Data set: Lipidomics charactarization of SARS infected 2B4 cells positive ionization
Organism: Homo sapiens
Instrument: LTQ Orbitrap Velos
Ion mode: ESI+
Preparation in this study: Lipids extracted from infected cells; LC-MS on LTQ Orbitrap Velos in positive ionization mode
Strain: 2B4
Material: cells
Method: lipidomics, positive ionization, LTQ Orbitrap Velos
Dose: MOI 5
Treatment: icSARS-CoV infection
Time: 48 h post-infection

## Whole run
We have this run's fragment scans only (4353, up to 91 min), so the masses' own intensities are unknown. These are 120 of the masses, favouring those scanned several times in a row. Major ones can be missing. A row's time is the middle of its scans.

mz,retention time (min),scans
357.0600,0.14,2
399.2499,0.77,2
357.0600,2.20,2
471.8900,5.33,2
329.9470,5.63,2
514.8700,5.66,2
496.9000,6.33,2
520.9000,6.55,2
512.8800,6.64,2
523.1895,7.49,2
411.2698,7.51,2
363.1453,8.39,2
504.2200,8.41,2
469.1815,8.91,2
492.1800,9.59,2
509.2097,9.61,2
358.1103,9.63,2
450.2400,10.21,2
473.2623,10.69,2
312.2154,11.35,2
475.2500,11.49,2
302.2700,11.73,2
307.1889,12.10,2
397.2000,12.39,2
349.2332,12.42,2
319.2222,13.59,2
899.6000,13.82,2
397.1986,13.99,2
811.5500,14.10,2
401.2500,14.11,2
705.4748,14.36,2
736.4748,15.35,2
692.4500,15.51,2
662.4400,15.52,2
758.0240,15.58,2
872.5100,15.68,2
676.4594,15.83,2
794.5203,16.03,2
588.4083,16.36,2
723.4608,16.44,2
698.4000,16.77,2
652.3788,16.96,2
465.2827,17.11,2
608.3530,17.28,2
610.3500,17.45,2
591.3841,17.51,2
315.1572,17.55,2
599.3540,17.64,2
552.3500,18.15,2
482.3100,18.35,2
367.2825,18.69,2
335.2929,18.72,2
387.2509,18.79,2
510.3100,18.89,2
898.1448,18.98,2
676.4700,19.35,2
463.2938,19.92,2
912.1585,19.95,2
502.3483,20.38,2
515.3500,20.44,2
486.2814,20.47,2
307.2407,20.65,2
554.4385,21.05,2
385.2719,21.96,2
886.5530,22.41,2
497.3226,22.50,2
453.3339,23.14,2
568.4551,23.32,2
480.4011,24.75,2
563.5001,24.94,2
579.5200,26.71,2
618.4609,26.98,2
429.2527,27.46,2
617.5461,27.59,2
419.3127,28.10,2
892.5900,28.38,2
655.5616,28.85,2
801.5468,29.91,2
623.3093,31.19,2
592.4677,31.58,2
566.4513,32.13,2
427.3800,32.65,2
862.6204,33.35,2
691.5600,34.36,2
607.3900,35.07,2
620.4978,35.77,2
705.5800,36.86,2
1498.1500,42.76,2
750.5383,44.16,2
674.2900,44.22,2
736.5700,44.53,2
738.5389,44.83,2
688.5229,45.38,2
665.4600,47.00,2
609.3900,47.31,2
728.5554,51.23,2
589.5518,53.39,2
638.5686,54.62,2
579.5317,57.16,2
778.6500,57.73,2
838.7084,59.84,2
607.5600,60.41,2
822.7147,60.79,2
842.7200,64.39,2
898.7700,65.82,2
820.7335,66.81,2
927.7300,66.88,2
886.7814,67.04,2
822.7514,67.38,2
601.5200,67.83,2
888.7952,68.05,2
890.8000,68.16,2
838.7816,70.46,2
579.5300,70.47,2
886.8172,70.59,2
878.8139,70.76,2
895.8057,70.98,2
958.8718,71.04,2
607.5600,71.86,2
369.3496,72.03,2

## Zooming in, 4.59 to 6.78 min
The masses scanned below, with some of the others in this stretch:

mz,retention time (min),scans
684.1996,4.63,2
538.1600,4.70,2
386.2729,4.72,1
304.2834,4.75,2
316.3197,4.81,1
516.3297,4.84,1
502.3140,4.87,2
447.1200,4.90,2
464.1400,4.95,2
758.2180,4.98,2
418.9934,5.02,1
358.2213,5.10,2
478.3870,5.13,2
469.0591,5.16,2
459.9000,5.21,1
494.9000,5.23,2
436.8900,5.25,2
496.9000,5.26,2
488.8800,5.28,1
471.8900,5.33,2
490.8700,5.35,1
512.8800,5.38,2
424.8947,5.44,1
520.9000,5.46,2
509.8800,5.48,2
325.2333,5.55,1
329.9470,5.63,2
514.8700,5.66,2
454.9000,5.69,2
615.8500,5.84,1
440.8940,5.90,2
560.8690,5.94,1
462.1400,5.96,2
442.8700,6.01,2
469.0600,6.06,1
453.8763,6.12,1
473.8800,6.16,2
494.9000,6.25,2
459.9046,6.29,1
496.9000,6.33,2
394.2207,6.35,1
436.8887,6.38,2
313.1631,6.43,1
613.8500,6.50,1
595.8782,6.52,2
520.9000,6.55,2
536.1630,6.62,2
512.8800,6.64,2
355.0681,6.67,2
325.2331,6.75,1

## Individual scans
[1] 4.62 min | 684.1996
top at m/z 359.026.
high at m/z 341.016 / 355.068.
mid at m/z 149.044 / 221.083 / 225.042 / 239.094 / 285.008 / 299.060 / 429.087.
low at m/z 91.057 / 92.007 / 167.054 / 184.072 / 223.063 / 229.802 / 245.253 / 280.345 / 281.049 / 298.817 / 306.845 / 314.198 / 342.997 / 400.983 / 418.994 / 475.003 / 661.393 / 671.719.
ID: Likely siloxane background ion.

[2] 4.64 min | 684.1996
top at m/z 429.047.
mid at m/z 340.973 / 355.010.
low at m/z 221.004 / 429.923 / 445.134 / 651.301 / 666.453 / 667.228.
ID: Likely siloxane background ion. This scan alone may not settle the call.

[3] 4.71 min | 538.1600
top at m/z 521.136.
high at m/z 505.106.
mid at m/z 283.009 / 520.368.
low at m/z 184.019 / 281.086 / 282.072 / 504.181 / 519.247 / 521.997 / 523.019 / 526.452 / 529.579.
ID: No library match. Candidate ion formulas, none certain: C27H28N3O7S+ 0.10; C21H29N3NaO12+ 0.09.

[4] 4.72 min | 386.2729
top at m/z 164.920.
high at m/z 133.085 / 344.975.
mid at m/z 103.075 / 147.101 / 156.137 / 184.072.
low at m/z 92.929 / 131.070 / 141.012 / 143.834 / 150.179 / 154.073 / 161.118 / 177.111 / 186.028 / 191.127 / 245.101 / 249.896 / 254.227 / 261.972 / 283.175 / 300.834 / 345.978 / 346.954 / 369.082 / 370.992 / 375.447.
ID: Ion formula probably C17H40NO8+.

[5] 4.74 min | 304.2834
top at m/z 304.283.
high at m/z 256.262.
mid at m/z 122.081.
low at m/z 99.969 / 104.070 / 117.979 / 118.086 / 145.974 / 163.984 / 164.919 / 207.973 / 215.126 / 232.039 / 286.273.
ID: Tentatively N,N-bis(2-hydroxyethyl)tridecan-1-amine oxide, CCCCCCCCCCCCC[N+]([O-])(CCO)CCO or a related isomer (C17H37NO3, [M+H]+). Likely class: Organonitrogen compounds.
Chance of each structure for C17H37NO3 [M+H]+: N,N-bis(2-hydroxyethyl)tridecan-1-amine oxide, CCCCCCCCCCCCC[N+]([O-])(CCO)CCO, p=0.38 | not listed, p=0.62
Peaks: m/z 118.086 C5H12NO2+ | m/z 122.081 C4H12NO3+ | m/z 256.262 C16H34NO+ loss of CH4O2 | m/z 286.273 C17H36NO2+ loss of H2O | m/z 304.283 C17H38NO3+ (precursor)

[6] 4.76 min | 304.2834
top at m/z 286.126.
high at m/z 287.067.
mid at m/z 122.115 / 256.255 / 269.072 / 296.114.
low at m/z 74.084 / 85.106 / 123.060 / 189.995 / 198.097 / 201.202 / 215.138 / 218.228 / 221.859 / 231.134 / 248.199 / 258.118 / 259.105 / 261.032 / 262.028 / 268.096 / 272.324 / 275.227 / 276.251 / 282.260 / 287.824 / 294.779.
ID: The ion is C17H38NO3+. This scan alone may not settle the call. Some main peaks are unassigned, so the spectrum may be mixed.

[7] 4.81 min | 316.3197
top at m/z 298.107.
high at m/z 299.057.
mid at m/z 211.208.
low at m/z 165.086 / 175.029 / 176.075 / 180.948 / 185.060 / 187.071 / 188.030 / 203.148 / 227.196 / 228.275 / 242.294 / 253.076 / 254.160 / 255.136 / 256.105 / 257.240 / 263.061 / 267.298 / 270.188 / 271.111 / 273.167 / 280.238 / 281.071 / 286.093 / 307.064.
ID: Ion formula probably C19H42NO2+. Some main peaks are unassigned, so the spectrum may be mixed.

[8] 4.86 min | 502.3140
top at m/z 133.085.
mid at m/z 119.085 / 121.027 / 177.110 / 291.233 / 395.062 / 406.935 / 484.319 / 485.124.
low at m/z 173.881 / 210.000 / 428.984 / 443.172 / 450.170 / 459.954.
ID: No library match. No formula scored well. By mass alone: 133.085 C6H13O3+, 119.085 C9H11+.

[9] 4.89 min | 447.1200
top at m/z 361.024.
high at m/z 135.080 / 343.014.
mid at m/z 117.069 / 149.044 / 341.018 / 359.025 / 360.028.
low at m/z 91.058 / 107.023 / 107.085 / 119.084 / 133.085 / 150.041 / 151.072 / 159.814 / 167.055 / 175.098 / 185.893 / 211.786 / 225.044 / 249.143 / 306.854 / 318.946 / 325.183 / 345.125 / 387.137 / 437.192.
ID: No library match. No formula scored well. By mass alone: 149.044 C5H9O5+, 135.080 C9H11O+, 119.084 C9H11+, 117.069 C9H9+, 107.085 C8H11+.

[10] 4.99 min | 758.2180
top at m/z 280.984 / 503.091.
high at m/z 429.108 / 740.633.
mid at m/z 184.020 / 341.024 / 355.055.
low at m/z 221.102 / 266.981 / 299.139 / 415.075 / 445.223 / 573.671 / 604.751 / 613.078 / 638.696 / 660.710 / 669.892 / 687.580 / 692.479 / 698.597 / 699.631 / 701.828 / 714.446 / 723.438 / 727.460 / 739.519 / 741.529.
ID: Likely siloxane background ion. This scan alone may not settle the call.

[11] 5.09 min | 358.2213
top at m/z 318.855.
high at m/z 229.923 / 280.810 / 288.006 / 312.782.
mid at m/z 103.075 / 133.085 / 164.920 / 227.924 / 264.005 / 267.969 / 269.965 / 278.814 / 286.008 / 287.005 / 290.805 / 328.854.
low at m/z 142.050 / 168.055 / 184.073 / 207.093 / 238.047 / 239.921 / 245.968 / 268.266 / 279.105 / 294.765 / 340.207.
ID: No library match. No formula scored well. By mass alone: 142.050 C6H8NO3+, 133.085 C6H13O3+, 103.075 C5H11O2+.

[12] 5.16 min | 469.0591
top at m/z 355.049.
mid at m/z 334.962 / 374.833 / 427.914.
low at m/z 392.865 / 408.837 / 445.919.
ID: Likely inorganic or metal-containing ion.

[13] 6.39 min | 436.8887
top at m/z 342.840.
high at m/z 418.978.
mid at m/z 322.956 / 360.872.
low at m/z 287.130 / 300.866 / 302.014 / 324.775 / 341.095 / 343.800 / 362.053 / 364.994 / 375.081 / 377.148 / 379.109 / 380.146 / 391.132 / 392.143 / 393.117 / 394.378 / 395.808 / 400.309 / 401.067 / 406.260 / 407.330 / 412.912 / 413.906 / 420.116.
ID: Likely inorganic or metal-containing ion. This scan alone may not settle the call.

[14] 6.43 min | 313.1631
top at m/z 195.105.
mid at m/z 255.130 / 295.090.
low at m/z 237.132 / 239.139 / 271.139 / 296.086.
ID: Ion formula probably C16H25O6+. This scan alone may not settle the call. Some main peaks are unassigned, so the spectrum may be mixed.

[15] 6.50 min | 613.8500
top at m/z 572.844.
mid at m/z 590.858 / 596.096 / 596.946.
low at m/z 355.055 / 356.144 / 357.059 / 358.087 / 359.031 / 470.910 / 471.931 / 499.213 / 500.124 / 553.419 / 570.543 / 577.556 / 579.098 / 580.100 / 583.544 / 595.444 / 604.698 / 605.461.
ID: Likely inorganic or metal-containing ion. This scan alone may not settle the call.

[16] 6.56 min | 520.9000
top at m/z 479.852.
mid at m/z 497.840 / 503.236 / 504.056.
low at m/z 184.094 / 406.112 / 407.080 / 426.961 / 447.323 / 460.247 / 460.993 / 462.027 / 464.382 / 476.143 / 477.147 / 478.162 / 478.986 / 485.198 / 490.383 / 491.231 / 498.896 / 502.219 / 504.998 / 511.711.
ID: Likely inorganic or metal-containing ion. This scan alone may not settle the call.

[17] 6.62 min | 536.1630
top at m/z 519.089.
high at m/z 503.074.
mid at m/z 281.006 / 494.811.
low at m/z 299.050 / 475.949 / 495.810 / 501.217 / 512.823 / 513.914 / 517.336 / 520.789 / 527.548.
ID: Likely siloxane background ion. This scan alone may not settle the call.

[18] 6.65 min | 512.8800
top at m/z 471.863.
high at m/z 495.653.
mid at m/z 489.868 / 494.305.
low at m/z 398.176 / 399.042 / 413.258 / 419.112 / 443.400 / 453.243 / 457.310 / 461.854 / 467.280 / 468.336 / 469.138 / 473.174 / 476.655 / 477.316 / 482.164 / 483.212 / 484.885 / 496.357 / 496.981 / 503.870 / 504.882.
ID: Likely inorganic or metal-containing ion. This scan alone may not settle the call.

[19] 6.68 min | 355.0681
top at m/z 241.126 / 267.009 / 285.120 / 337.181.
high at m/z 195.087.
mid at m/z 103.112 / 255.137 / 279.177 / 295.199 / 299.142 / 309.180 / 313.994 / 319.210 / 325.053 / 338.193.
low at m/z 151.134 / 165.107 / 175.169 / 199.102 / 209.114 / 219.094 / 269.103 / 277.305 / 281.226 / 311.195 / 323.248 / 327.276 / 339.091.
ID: Likely siloxane background ion. This scan alone may not settle the call.

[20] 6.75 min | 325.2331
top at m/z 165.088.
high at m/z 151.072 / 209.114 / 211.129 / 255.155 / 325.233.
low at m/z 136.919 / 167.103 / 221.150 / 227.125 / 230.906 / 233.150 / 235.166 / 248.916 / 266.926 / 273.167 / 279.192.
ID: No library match. Candidate ion formulas, none certain: C17H34NaO4+ 0.22.

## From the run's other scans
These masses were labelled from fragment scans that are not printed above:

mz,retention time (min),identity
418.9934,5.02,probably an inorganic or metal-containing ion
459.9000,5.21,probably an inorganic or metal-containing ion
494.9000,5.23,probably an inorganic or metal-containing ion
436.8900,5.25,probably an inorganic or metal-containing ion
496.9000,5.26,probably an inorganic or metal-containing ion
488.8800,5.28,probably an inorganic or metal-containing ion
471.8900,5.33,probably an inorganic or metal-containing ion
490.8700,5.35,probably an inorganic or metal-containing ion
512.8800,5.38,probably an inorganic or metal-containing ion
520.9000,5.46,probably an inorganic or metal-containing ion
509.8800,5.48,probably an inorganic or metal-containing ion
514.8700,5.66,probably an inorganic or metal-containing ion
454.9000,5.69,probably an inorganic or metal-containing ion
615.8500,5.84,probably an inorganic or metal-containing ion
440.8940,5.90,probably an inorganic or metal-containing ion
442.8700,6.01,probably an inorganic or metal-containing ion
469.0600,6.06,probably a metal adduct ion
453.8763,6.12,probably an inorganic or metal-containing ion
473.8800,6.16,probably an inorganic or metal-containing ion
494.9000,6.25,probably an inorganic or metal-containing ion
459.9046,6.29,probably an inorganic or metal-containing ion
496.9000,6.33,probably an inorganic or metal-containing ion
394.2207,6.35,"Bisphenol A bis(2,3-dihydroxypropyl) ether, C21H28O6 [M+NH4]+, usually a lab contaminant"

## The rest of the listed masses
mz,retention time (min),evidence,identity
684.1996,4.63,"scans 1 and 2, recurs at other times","probably a siloxane background ion (perhaps background, or a peak's tail)"
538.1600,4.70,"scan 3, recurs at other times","unknown (perhaps background, or a peak's tail)"
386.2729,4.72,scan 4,tentatively C17H40NO8+
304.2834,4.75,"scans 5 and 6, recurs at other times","tentatively N,N-bis(2-hydroxyethyl)tridecan-1-amine oxide or an isomer, C17H37NO3 [M+H]+, usually a lab contaminant (perhaps background, or a peak's tail)"
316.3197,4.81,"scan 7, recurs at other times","tentatively C19H42NO2+ (the spectrum may be mixed) (perhaps background, or a peak's tail)"
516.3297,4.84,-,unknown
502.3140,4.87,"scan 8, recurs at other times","unknown (perhaps background, or a peak's tail)"
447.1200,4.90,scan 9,unknown
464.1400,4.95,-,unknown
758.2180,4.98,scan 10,probably a siloxane background ion
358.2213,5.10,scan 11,unknown
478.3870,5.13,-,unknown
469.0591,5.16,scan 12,probably an inorganic or metal-containing ion
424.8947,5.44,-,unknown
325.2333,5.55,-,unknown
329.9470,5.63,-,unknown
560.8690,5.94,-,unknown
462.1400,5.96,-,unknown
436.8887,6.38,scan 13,probably an inorganic or metal-containing ion
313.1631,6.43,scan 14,tentatively C16H25O6+ (the spectrum may be mixed)
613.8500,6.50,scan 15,probably an inorganic or metal-containing ion
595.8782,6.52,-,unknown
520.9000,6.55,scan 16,probably an inorganic or metal-containing ion
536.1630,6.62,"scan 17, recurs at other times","probably a siloxane background ion (perhaps background, or a peak's tail)"
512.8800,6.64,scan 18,probably an inorganic or metal-containing ion
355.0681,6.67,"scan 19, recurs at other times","probably a siloxane background ion (perhaps background, or a peak's tail)"
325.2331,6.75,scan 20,unknown